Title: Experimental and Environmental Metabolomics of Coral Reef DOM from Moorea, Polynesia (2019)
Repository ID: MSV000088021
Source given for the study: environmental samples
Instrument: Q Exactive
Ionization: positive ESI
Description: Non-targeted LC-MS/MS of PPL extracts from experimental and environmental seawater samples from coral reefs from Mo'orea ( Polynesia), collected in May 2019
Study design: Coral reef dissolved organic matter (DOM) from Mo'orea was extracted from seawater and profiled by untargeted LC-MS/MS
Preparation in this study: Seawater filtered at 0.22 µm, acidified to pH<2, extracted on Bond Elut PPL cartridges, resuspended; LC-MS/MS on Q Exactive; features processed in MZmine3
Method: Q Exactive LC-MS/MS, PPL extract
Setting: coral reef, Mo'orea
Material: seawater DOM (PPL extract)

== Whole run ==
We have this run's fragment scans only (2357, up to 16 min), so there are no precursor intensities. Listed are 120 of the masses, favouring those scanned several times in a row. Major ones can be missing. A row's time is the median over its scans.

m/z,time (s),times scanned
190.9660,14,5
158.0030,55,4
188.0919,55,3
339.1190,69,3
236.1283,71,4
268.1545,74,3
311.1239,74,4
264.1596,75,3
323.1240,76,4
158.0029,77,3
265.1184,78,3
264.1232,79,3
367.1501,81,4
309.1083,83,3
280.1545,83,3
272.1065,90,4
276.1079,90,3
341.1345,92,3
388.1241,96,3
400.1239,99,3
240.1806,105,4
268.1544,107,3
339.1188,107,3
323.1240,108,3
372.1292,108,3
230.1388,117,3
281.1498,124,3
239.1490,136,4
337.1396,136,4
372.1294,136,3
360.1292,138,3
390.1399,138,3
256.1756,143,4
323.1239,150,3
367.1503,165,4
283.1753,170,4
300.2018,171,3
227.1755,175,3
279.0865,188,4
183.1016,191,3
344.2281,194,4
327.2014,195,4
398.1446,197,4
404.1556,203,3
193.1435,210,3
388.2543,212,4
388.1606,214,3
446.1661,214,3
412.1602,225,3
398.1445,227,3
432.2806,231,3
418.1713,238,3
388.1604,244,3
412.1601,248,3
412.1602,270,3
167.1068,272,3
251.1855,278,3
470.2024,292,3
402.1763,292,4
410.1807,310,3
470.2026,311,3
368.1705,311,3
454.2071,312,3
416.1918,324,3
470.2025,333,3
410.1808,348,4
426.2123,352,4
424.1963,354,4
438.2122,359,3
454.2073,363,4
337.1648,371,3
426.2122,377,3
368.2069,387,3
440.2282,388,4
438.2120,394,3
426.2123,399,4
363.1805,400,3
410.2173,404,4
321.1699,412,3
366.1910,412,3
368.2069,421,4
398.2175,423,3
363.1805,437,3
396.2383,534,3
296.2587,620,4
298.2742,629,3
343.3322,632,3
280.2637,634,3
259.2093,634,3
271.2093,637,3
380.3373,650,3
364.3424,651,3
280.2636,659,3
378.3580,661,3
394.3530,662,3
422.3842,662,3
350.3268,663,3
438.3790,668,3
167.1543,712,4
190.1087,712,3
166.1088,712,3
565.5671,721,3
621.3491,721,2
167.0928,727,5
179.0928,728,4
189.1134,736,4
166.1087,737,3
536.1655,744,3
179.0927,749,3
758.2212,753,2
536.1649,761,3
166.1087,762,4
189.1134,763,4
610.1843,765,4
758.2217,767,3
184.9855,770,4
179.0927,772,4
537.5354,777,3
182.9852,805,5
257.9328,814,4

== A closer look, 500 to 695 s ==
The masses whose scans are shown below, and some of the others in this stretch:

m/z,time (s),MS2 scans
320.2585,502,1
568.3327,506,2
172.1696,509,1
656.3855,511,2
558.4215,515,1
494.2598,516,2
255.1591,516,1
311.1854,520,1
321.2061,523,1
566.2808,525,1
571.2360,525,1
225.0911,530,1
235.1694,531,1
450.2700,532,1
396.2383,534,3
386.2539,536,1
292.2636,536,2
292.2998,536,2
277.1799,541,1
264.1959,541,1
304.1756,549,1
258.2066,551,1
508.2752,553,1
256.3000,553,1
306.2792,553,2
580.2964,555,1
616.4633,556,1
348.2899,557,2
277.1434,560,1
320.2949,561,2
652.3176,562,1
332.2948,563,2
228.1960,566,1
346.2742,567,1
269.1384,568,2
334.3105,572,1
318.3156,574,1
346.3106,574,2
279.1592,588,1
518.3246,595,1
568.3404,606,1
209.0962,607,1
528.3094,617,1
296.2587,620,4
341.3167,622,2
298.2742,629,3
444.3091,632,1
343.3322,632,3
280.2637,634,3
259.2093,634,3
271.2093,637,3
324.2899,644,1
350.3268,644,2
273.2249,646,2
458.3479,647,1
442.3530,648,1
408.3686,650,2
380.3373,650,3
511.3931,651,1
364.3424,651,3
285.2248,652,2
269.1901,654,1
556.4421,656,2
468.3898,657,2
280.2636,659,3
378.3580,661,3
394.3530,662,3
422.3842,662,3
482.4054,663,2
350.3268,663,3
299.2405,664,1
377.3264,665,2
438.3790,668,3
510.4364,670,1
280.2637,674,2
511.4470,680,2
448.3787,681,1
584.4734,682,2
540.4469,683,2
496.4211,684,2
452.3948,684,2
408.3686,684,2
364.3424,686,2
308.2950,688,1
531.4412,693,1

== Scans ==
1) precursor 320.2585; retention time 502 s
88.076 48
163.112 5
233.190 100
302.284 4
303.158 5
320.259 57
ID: C20H34NO2+; most likely C20H33NO2 as [M+H]+. No structure assigned. Estimated probability 0.99. Class: Benzene and substituted derivatives.
Peak assignments:
  m/z 88.076 C4H10NO+
  m/z 163.112 C11H15O+
  m/z 233.190 C16H25O+ (loss of C4H9NO)
  m/z 320.259 precursor
Candidates for C20H33NO2 [M+H]+, with the chance of each:
  Cc1cc(C(C)(C)CC(C)(C)C)cc(CN2CCOCC2)c1O 0.13
  none of these 0.87

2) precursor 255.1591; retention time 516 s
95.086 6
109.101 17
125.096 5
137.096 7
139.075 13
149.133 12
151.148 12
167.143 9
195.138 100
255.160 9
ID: Composition C14H23O4+; not identified further. Estimated probability 0.99.
Peak assignments:
  m/z 95.086 C7H11+
  m/z 109.101 C8H13+
  m/z 125.096 C8H13O+
  m/z 137.096 C9H13O+
  m/z 139.075 C8H11O2+
  m/z 149.133 C11H17+
  m/z 151.148 C11H19+
  m/z 167.143 C11H19O+ (loss of C3H4O3)
  m/z 195.138 C12H19O2+ (loss of C2H4O2)
  m/z 255.160 precursor

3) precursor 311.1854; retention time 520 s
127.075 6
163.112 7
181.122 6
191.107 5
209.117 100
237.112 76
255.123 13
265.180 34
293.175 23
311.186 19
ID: Composition C17H27O5+; not identified further. Estimated probability 0.94.
Peak assignments:
  m/z 127.075 C7H11O2+
  m/z 163.112 C11H15O+
  m/z 181.122 C11H17O2+
  m/z 191.107 C12H15O2+
  m/z 209.117 C12H17O3+
  m/z 237.112 C13H17O4+ (loss of C4H10O)
  m/z 255.123 C13H19O5+ (loss of C4H8)
  m/z 265.180 C16H25O3+ (loss of CH2O2)
  m/z 293.175 C17H25O4+ (loss of H2O)
  m/z 311.186 precursor

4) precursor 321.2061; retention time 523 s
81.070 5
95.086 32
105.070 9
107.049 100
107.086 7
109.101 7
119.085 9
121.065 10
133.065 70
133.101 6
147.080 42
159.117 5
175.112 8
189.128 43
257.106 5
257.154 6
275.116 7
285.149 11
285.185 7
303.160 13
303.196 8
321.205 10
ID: Composition C19H29O4+; not identified further. Estimated probability 0.99.
Peak assignments:
  m/z 81.070 C6H9+
  m/z 95.086 C7H11+
  m/z 105.070 C8H9+
  m/z 107.049 C7H7O+
  m/z 107.086 C8H11+
  m/z 109.101 C8H13+
  m/z 119.085 C9H11+
  m/z 121.065 C8H9O+
  m/z 133.065 C9H9O+
  m/z 133.101 C10H13+
  m/z 147.080 C10H11O+
  m/z 159.117 C12H15+
  m/z 175.112 C12H15O+
  m/z 189.128 C13H17O+
  m/z 257.154 C17H21O2+
  m/z 285.185 C19H25O2+ (loss of 2 H2O)
  m/z 303.196 C19H27O3+ (loss of H2O)
  m/z 321.205 precursor

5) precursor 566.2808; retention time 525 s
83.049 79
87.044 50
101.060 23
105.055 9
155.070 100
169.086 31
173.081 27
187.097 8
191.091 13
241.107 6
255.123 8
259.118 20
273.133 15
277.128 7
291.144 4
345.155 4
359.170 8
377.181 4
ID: C25H44NO13+; most likely C25H40O13 as [M+NH4]+. No structure assigned. Estimated probability 1.00. Class: Carboxylic acids and derivatives.
Peak assignments:
  m/z 83.049 C5H7O+
  m/z 87.044 C4H7O2+
  m/z 101.060 C5H9O2+
  m/z 105.055 C4H9O3+
  m/z 155.070 C8H11O3+
  m/z 169.086 C9H13O3+
  m/z 173.081 C8H13O4+
  m/z 187.097 C9H15O4+
  m/z 191.091 C8H15O5+
  m/z 241.107 C12H17O5+
  m/z 255.123 C13H19O5+
  m/z 259.118 C12H19O6+
  m/z 273.133 C13H21O6+
  m/z 277.128 C12H21O7+
  m/z 291.144 C13H23O7+
  m/z 345.155 C16H25O8+
  m/z 359.170 C17H27O8+
  m/z 377.181 C17H29O9+

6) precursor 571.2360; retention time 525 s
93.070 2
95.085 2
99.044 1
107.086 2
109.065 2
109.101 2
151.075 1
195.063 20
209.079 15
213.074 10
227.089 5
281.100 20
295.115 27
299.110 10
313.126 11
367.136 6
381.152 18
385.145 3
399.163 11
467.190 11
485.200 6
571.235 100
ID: Elutes with scan 5, and the two masses fit one molecule, C25H40O13, as [M+NH4]+ there and [M+Na]+ here. That would make the ion C25H40NaO13+.
Peak assignments:
  m/z 93.070 C7H9+
  m/z 95.085 C7H11+
  m/z 99.044 C5H7O2+
  m/z 107.086 C8H11+
  m/z 109.065 C7H9O+
  m/z 109.101 C8H13+
  m/z 151.075 C9H11O2+
  m/z 195.063 C8H12NaO4+
  m/z 209.079 C9H14NaO4+
  m/z 213.074 C8H14NaO5+
  m/z 227.089 C9H16NaO5+
  m/z 281.100 C12H18NaO6+
  m/z 295.115 C13H20NaO6+
  m/z 299.110 C12H20NaO7+
  m/z 313.126 C13H22NaO7+
  m/z 367.136 C16H24NaO8+
  m/z 381.152 C17H26NaO8+
  m/z 399.163 C17H28NaO9+
  m/z 467.190 C21H32NaO10+
  m/z 485.200 C21H34NaO11+ (loss of C4H6O2)
  m/z 571.235 precursor
Candidates for C25H40O13 [M+Na]+, with the chance of each:
  COC(=O)CC(C)OC(=O)CC(C)OC(=O)CC(C)OC(=O)CC(C)OC(=O)CC(C)OC(=O)CC(C)O (in silico) 0.08
  CCC(O)C(=O)OC(CC)C(=O)OC(CC)C(=O)OC(CC)C(=O)OC(CC)C(=O)OC(CC)C(=O)OC 0.05
  none of these 0.87

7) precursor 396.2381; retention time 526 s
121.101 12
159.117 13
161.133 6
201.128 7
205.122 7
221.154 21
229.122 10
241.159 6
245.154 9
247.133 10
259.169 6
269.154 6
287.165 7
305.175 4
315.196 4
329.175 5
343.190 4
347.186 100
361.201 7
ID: C21H34NO6+; most likely C21H30O6 as [M+NH4]+. No structure assigned. Estimated probability 0.99.
Peak assignments:
  m/z 121.101 C9H13+
  m/z 159.117 C12H15+
  m/z 161.133 C12H17+
  m/z 201.128 C14H17O+
  m/z 205.122 C13H17O2+
  m/z 221.154 C14H21O2+
  m/z 245.154 C16H21O2+
  m/z 247.133 C15H19O3+
  m/z 259.169 C17H23O2+
  m/z 269.154 C18H21O2+
  m/z 287.165 C18H23O3+
  m/z 305.175 C18H25O4+ (loss of C3H9NO2)
  m/z 315.196 C20H27O3+
  m/z 329.175 C20H25O4+
  m/z 343.190 C21H27O4+ (loss of 2 H2O + NH3)
  m/z 347.186 C20H27O5+
  m/z 361.201 C21H29O5+ (loss of H2O + NH3)

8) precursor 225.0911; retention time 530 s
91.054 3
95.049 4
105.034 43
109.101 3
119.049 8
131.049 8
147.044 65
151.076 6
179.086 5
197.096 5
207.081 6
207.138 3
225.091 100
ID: Level 3: C15H12O2 | [M+H]+ | 4-Hydroxychalcone or isomer | O=C(C=Cc1ccc(O)cc1)c1ccccc1. (Phenylpropanoids and polyketides / Linear 1,3-diarylpropanoids).
Peak assignments:
  m/z 91.054 C7H7+
  m/z 95.049 C6H7O+
  m/z 105.034 C7H5O+
  m/z 119.049 C8H7O+
  m/z 131.049 C9H7O+ (loss of C6H6O)
  m/z 147.044 C9H7O2+ (loss of C6H6)
  m/z 179.086 C14H11+ (loss of CH2O2)
  m/z 197.096 C14H13O+ (loss of CO)
  m/z 207.081 C15H11O+ (loss of H2O)
  m/z 225.091 precursor

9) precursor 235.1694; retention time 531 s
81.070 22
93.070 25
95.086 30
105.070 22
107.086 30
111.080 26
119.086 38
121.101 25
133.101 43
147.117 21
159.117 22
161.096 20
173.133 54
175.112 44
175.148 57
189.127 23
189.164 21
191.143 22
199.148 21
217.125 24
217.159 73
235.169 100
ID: Composition C15H23O2+; not identified further. Estimated probability 1.00.
Peak assignments:
  m/z 81.070 C6H9+
  m/z 93.070 C7H9+
  m/z 95.086 C7H11+
  m/z 105.070 C8H9+
  m/z 107.086 C8H11+
  m/z 111.080 C7H11O+
  m/z 119.086 C9H11+
  m/z 121.101 C9H13+
  m/z 133.101 C10H13+
  m/z 147.117 C11H15+ (loss of C4H8O2)
  m/z 159.117 C12H15+ (loss of C3H8O2)
  m/z 161.096 C11H13O+ (loss of C4H10O)
  m/z 173.133 C13H17+ (loss of C2H6O2)
  m/z 175.112 C12H15O+ (loss of C3H8O)
  m/z 175.148 C13H19+ (loss of C2H4O2)
  m/z 189.127 C13H17O+ (loss of C2H6O)
  m/z 189.164 C14H21+ (loss of CH2O2)
  m/z 191.143 C13H19O+ (loss of C2H4O)
  m/z 199.148 C15H19+ (loss of 2 H2O)
  m/z 217.159 C15H21O+ (loss of H2O)
  m/z 235.169 precursor

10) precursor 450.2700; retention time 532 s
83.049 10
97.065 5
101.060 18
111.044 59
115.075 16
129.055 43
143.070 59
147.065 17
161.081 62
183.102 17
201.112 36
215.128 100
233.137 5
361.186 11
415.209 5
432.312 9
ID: C21H40NO9+; most likely C21H36O9 as [M+NH4]+. No structure assigned. Estimated probability 0.97.
Peak assignments:
  m/z 83.049 C5H7O+
  m/z 97.065 C6H9O+
  m/z 101.060 C5H9O2+
  m/z 111.044 C6H7O2+
  m/z 115.075 C6H11O2+
  m/z 129.055 C6H9O3+
  m/z 143.070 C7H11O3+
  m/z 147.065 C6H11O4+
  m/z 161.081 C7H13O4+
  m/z 183.102 C10H15O3+
  m/z 201.112 C10H17O4+
  m/z 215.128 C11H19O4+
  m/z 361.186 C17H29O8+ (loss of C4H11NO)

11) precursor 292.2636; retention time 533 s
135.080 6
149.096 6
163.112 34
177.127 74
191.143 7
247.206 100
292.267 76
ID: Composition C19H34NO+; not identified further. Estimated probability 1.00. Class: Benzene and substituted derivatives.
Peak assignments:
  m/z 135.080 C9H11O+
  m/z 149.096 C10H13O+
  m/z 163.112 C11H15O+
  m/z 177.127 C12H17O+
  m/z 191.143 C13H19O+
  m/z 247.206 C17H27O+ (loss of C2H7N)

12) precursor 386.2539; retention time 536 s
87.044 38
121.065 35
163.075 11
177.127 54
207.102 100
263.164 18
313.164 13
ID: Composition C20H36NO6+; not identified further. Estimated probability 1.00. Class: Benzene and substituted derivatives.
Peak assignments:
  m/z 87.044 C4H7O2+
  m/z 121.065 C8H9O+
  m/z 163.075 C10H11O2+
  m/z 177.127 C12H17O+
  m/z 207.102 C12H15O3+
  m/z 313.164 C16H25O6+ (loss of C4H11N)

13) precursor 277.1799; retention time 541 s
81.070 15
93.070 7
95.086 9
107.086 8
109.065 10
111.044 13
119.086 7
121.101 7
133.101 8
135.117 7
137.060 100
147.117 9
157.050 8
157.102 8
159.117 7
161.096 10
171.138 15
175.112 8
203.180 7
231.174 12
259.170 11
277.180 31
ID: Composition C17H25O3+; not identified further. Estimated probability 1.00.
Peak assignments:
  m/z 81.070 C6H9+
  m/z 93.070 C7H9+
  m/z 95.086 C7H11+
  m/z 107.086 C8H11+
  m/z 109.065 C7H9O+
  m/z 111.044 C6H7O2+
  m/z 119.086 C9H11+
  m/z 121.101 C9H13+
  m/z 133.101 C10H13+
  m/z 135.117 C10H15+
  m/z 137.060 C8H9O2+
  m/z 147.117 C11H15+
  m/z 157.102 C12H13+
  m/z 159.117 C12H15+
  m/z 161.096 C11H13O+
  m/z 171.138 C10H19O2+
  m/z 175.112 C12H15O+
  m/z 203.180 C15H23+ (loss of C2H2O3)
  m/z 231.174 C16H23O+ (loss of CH2O2)
  m/z 259.170 C17H23O2+ (loss of H2O)
  m/z 277.180 precursor

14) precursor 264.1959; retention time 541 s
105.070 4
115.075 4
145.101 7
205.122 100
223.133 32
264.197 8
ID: Composition C16H26NO2+; not identified further. Estimated probability 0.96.
Peak assignments:
  m/z 105.070 C8H9+
  m/z 115.075 C6H11O2+
  m/z 145.101 C11H13+
  m/z 205.122 C13H17O2+ (loss of C3H9N)
  m/z 264.197 precursor

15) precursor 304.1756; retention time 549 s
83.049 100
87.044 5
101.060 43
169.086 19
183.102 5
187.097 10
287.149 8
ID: Composition C14H26NO6+; not identified further. Estimated probability 1.00.
Peak assignments:
  m/z 83.049 C5H7O+
  m/z 87.044 C4H7O2+
  m/z 101.060 C5H9O2+
  m/z 169.086 C9H13O3+
  m/z 183.102 C10H15O3+
  m/z 187.097 C9H15O4+
  m/z 287.149 C14H23O6+ (loss of NH3)

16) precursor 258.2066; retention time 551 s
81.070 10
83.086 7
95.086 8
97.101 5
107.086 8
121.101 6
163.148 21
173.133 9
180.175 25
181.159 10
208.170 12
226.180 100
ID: Composition C14H28NO3+; not identified further. Estimated probability 1.00. Class: Fatty Acyls.
Peak assignments:
  m/z 81.070 C6H9+
  m/z 83.086 C6H11+
  m/z 95.086 C7H11+
  m/z 97.101 C7H13+
  m/z 107.086 C8H11+
  m/z 121.101 C9H13+
  m/z 163.148 C12H19+
  m/z 173.133 C13H17+
  m/z 180.175 C12H22N+ (loss of C2H6O3)
  m/z 181.159 C12H21O+ (loss of C2H7NO2)
  m/z 208.170 C13H22NO+
  m/z 226.180 C13H24NO2+ (loss of CH4O)

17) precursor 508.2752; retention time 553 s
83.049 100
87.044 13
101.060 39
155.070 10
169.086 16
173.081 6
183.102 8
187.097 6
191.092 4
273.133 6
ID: C23H42NO11+; most likely C23H38O11 as [M+NH4]+. No structure assigned. Estimated probability 0.99. Class: Carboxylic acids and derivatives.
Peak assignments:
  m/z 83.049 C5H7O+
  m/z 87.044 C4H7O2+
  m/z 101.060 C5H9O2+
  m/z 155.070 C8H11O3+
  m/z 169.086 C9H13O3+
  m/z 173.081 C8H13O4+
  m/z 183.102 C10H15O3+
  m/z 187.097 C9H15O4+
  m/z 191.092 C8H15O5+
  m/z 273.133 C13H21O6+

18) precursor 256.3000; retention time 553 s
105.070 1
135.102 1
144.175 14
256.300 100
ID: Composition C17H38N+; not identified further. Estimated probability 0.99. Class: Organonitrogen compounds.
Peak assignments:
  m/z 144.175 C9H22N+
  m/z 256.300 precursor

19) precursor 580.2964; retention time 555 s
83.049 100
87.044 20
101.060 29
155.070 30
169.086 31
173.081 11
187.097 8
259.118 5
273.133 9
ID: C26H46NO13+; most likely C26H42O13 as [M+NH4]+. No structure assigned. Estimated probability 1.00. Class: Carboxylic acids and derivatives.
Peak assignments:
  m/z 83.049 C5H7O+
  m/z 87.044 C4H7O2+
  m/z 101.060 C5H9O2+
  m/z 155.070 C8H11O3+
  m/z 169.086 C9H13O3+
  m/z 173.081 C8H13O4+
  m/z 187.097 C9H15O4+
  m/z 259.118 C12H19O6+
  m/z 273.133 C13H21O6+

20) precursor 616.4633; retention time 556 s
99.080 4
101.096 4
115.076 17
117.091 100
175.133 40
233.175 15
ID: [M+NH4]+ of C30H62O11: PPG (10), CC(O)COC(C)COC(C)COC(C)COC(C)COC(C)COC(C)COC(C)COC(C)COC(C)CO, or an isomer much like it. Estimated probability 0.95. Class: Organooxygen compounds.
Peak assignments:
  m/z 99.080 C6H11O+
  m/z 101.096 C6H13O+
  m/z 115.076 C6H11O2+
  m/z 117.091 C6H13O2+
  m/z 175.133 C9H19O3+
  m/z 233.175 C12H25O4+
Candidates for C30H62O11 [M+NH4]+, with the chance of each:
  PPG (10), CC(O)COC(C)COC(C)COC(C)COC(C)COC(C)COC(C)COC(C)COC(C)COC(C)CO 0.48
  CC(O)COC(C)COC(C)COC(C)COC(C)COCC(C)OCC(C)OCC(C)OCC(C)OCC(C)O 0.10
  none of these 0.42

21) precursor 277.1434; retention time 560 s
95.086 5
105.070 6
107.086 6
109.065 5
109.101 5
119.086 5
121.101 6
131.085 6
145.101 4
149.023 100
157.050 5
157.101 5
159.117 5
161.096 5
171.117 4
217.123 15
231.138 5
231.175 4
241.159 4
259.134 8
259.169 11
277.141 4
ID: Composition C16H21O4+; not identified further. Estimated probability 0.99.
Peak assignments:
  m/z 95.086 C7H11+
  m/z 105.070 C8H9+
  m/z 107.086 C8H11+
  m/z 109.065 C7H9O+
  m/z 109.101 C8H13+
  m/z 119.086 C9H11+
  m/z 121.101 C9H13+
  m/z 131.085 C10H11+
  m/z 145.101 C11H13+
  m/z 149.023 C8H5O3+
  m/z 157.050 C7H9O4+
  m/z 157.101 C12H13+
  m/z 159.117 C12H15+
  m/z 161.096 C11H13O+
  m/z 171.117 C13H15+
  m/z 217.123 C14H17O2+ (loss of C2H4O2)
  m/z 231.138 C15H19O2+ (loss of CH2O2)
  m/z 259.134 C16H19O3+ (loss of H2O)
  m/z 277.141 precursor

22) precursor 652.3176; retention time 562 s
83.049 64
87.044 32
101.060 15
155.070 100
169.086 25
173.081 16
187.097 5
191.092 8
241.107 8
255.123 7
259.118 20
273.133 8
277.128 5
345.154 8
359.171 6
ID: C29H50NO15+; most likely C29H46O15 as [M+NH4]+. No structure assigned. Estimated probability 0.99. Class: Carboxylic acids and derivatives.
Peak assignments:
  m/z 83.049 C5H7O+
  m/z 87.044 C4H7O2+
  m/z 101.060 C5H9O2+
  m/z 155.070 C8H11O3+
  m/z 169.086 C9H13O3+
  m/z 173.081 C8H13O4+
  m/z 187.097 C9H15O4+
  m/z 191.092 C8H15O5+
  m/z 241.107 C12H17O5+
  m/z 255.123 C13H19O5+
  m/z 259.118 C12H19O6+
  m/z 273.133 C13H21O6+
  m/z 277.128 C12H21O7+
  m/z 345.154 C16H25O8+
  m/z 359.171 C17H27O8+

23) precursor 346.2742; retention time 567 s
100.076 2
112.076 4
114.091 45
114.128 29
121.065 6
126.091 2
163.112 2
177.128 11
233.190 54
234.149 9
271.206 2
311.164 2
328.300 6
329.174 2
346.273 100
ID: Composition C22H36NO2+; not identified further. Estimated probability 0.98.
Peak assignments:
  m/z 100.076 C5H10NO+
  m/z 112.076 C6H10NO+
  m/z 114.091 C6H12NO+
  m/z 114.128 C7H16N+
  m/z 121.065 C8H9O+
  m/z 126.091 C7H12NO+
  m/z 163.112 C11H15O+
  m/z 177.128 C12H17O+
  m/z 233.190 C16H25O+
  m/z 234.149 C14H20NO2+
  m/z 271.206 C19H27O+ (loss of C3H9NO)
  m/z 346.273 precursor

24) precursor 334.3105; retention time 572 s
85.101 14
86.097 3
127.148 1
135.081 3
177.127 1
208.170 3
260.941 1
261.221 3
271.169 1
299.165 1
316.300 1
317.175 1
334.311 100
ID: Composition C22H40NO+; not identified further. Estimated probability 0.99. Class: Benzene and substituted derivatives.
Peak assignments:
  m/z 85.101 C6H13+
  m/z 86.097 C5H12N+
  m/z 127.148 C9H19+
  m/z 135.081 C9H11O+
  m/z 177.127 C12H17O+
  m/z 208.170 C13H22NO+
  m/z 261.221 C18H29O+ (loss of C4H11N)
  m/z 316.300 C22H38N+ (loss of H2O)
  m/z 334.311 precursor

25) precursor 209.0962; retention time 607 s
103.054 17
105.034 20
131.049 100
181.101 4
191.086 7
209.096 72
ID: Level 2: Chalcone | C15H12O | [M+H]+ | O=C(C=Cc1ccccc1)c1ccccc1. Compound class: Phenylpropanoids and polyketides / Linear 1,3-diarylpropanoids.
Peak assignments:
  m/z 103.054 C8H7+ (piece *C=Cc1ccccc1)
  m/z 105.034 C7H5O+ benzoyl
  m/z 131.049 C9H7O+ (loss of C6H6)
  m/z 181.101 C14H13+ (loss of CO)
  m/z 191.086 C15H11+ (loss of H2O)
  m/z 209.096 precursor

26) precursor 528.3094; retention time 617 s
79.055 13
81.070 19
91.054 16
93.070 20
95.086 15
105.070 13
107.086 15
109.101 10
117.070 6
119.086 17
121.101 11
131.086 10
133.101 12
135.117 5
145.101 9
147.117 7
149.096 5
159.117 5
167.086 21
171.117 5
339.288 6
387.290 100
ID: Level 3: LPE 22:5 | C27H46NO7P | [M+H]+.
Peak assignments:
  m/z 79.055 C6H7+
  m/z 81.070 C6H9+
  m/z 91.054 C7H7+
  m/z 93.070 C7H9+
  m/z 95.086 C7H11+
  m/z 105.070 C8H9+
  m/z 107.086 C8H11+
  m/z 109.101 C8H13+
  m/z 117.070 C9H9+
  m/z 119.086 C9H11+
  m/z 121.101 C9H13+
  m/z 131.086 C10H11+
  m/z 133.101 C10H13+
  m/z 135.117 C10H15+
  m/z 145.101 C11H13+
  m/z 147.117 C11H15+
  m/z 149.096 C10H13O+
  m/z 159.117 C12H15+
  m/z 167.086 C13H11+
  m/z 171.117 C13H15+
  m/z 387.290 C25H39O3+

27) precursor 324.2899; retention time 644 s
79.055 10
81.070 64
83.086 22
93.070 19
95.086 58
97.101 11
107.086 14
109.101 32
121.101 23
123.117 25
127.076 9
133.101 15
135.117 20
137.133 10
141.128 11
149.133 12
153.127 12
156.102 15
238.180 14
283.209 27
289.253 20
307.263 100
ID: Composition C20H38NO2+; not identified further. Estimated probability 1.00.
Peak assignments:
  m/z 79.055 C6H7+
  m/z 81.070 C6H9+
  m/z 83.086 C6H11+
  m/z 93.070 C7H9+
  m/z 95.086 C7H11+
  m/z 97.101 C7H13+
  m/z 107.086 C8H11+
  m/z 109.101 C8H13+
  m/z 121.101 C9H13+
  m/z 123.117 C9H15+
  m/z 127.076 C7H11O2+
  m/z 133.101 C10H13+
  m/z 135.117 C10H15+
  m/z 137.133 C10H17+
  m/z 141.128 C9H17O+
  m/z 149.133 C11H17+
  m/z 153.127 C10H17O+
  m/z 156.102 C8H14NO2+
  m/z 238.180 C14H24NO2+ (loss of C6H14)
  m/z 289.253 C20H33O+ (loss of H2O + NH3)
  m/z 307.263 C20H35O2+ (loss of NH3)

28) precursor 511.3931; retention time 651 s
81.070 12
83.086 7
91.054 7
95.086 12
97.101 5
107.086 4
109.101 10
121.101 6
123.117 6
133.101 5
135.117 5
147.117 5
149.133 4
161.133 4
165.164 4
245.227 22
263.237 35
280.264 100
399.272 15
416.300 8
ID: Precursor ion composition C29H55N2O3S+; no structure assigned.
Peak assignments:
  m/z 81.070 C6H9+
  m/z 83.086 C6H11+
  m/z 91.054 C7H7+
  m/z 95.086 C7H11+
  m/z 97.101 C7H13+
  m/z 107.086 C8H11+
  m/z 109.101 C8H13+
  m/z 121.101 C9H13+
  m/z 123.117 C9H15+
  m/z 133.101 C10H13+
  m/z 135.117 C10H15+
  m/z 147.117 C11H15+
  m/z 149.133 C11H17+
  m/z 161.133 C12H17+
  m/z 165.164 C12H21+
  m/z 245.227 C18H29+
  m/z 263.237 C18H31O+
  m/z 280.264 C18H34NO+
  m/z 416.300 C26H42NOS+

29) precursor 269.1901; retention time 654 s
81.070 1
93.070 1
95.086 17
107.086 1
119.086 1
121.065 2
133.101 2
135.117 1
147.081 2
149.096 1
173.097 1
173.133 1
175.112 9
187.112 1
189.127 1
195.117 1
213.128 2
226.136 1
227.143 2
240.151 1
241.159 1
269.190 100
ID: Composition C19H25O+; not identified further. Estimated probability 1.00.
Peak assignments:
  m/z 81.070 C6H9+
  m/z 93.070 C7H9+
  m/z 95.086 C7H11+
  m/z 107.086 C8H11+
  m/z 119.086 C9H11+
  m/z 121.065 C8H9O+
  m/z 133.101 C10H13+
  m/z 135.117 C10H15+
  m/z 147.081 C10H11O+
  m/z 149.096 C10H13O+
  m/z 173.097 C12H13O+ (loss of C7H12)
  m/z 173.133 C13H17+ (loss of C6H8O)
  m/z 175.112 C12H15O+ (loss of C7H10)
  m/z 187.112 C13H15O+ (loss of C6H10)
  m/z 189.127 C13H17O+ (loss of C6H8)
  m/z 195.117 C15H15+ (loss of C4H10O)
  m/z 213.128 C15H17O+ (loss of C4H8)
  m/z 227.143 C16H19O+ (loss of C3H6)
  m/z 241.159 C17H21O+ (loss of C2H4)
  m/z 269.190 precursor

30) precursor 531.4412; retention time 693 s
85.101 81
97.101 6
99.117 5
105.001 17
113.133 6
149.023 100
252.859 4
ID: Composition C34H59O4+; not identified further. Estimated probability 0.94. Class: Benzene and substituted derivatives.
Peak assignments:
  m/z 85.101 C6H13+
  m/z 97.101 C7H13+
  m/z 99.117 C7H15+
  m/z 113.133 C8H17+
  m/z 149.023 C8H5O3+

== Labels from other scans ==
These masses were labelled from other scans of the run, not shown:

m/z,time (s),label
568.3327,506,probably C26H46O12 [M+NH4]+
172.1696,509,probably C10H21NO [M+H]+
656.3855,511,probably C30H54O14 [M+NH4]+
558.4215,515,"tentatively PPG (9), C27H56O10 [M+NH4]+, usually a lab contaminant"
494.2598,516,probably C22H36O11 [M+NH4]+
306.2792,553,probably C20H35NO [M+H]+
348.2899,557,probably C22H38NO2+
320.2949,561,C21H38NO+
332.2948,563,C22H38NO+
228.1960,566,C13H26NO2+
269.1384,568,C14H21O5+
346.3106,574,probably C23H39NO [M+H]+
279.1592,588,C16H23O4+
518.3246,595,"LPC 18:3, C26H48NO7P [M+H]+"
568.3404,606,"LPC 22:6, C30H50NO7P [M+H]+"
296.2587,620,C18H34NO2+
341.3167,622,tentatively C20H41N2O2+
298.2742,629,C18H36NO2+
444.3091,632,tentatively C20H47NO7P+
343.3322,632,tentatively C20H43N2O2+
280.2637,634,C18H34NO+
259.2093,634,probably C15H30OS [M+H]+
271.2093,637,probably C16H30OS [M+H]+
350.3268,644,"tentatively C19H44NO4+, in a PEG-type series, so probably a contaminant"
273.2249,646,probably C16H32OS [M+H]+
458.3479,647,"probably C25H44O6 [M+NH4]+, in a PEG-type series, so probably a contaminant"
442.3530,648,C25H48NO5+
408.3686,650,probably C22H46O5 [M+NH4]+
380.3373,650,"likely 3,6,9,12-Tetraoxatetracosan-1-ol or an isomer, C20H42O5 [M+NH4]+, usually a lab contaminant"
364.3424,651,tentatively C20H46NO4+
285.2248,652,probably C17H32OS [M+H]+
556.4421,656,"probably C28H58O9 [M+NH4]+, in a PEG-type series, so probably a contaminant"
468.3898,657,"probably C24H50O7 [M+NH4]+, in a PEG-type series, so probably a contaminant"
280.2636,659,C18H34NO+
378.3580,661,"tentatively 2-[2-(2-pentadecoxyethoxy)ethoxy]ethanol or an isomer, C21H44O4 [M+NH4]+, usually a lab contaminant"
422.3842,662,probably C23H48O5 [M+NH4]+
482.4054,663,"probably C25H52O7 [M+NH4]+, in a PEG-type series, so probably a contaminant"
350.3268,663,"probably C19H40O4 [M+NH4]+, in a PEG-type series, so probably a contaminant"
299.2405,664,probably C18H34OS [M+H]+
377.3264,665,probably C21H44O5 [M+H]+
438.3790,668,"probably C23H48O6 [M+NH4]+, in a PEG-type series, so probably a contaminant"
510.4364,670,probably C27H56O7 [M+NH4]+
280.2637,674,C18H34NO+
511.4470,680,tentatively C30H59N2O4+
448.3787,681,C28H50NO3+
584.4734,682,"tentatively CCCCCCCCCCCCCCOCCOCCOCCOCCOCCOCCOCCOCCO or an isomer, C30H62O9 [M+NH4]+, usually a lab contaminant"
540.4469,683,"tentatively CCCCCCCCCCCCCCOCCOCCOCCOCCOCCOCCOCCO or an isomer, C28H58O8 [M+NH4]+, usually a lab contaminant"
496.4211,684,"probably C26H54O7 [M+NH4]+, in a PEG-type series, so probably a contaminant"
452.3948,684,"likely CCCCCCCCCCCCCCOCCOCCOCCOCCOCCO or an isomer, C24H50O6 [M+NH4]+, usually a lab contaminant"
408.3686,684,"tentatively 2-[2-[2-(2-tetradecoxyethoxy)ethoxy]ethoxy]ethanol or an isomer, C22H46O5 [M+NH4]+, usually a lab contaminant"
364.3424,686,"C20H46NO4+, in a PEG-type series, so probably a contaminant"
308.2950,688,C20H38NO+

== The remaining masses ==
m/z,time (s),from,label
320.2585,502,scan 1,probably C20H33NO2 [M+H]+
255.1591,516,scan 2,C14H23O4+
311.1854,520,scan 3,C17H27O5+
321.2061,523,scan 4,C19H29O4+
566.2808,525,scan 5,probably C25H40O13 [M+NH4]+
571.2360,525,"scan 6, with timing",probably [M+Na]+ of the molecule that gives 566.2808 (C25H40O13)
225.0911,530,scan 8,"tentatively 4-Hydroxychalcone or an isomer, C15H12O2 [M+H]+"
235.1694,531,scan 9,C15H23O2+
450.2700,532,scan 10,probably C21H36O9 [M+NH4]+
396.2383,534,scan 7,probably C21H30O6 [M+NH4]+
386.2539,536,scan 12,C20H36NO6+
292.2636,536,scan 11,C19H34NO+
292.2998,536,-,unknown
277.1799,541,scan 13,C17H25O3+
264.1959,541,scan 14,C16H26NO2+
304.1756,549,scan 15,C14H26NO6+
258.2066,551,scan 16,C14H28NO3+
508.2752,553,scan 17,probably C23H38O11 [M+NH4]+
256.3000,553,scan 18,C17H38N+
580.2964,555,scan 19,probably C26H42O13 [M+NH4]+
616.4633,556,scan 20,"PPG (10) or an isomer, C30H62O11 [M+NH4]+, usually a lab contaminant"
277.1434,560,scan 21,C16H21O4+
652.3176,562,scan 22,probably C29H46O15 [M+NH4]+
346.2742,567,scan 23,C22H36NO2+
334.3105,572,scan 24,C22H40NO+
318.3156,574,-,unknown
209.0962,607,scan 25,"putatively Chalcone, C15H12O [M+H]+"
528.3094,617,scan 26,"LPE 22:5, C27H46NO7P [M+H]+"
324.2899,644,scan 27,C20H38NO2+
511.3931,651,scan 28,C29H55N2O3S+
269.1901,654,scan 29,C19H25O+
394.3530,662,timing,probably [M+NH4]+ of the molecule that gives 377.3264 (C21H44O5)
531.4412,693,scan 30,C34H59O4+

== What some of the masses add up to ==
- At 525 s, 2 masses probably come from one molecule, C25H40O13: 566.2808 [M+NH4]+ and 571.2360 [M+Na]+.
- At 665 s, 2 masses probably come from one molecule, C21H44O5: 377.3264 [M+H]+ and 394.3530 [M+NH4]+.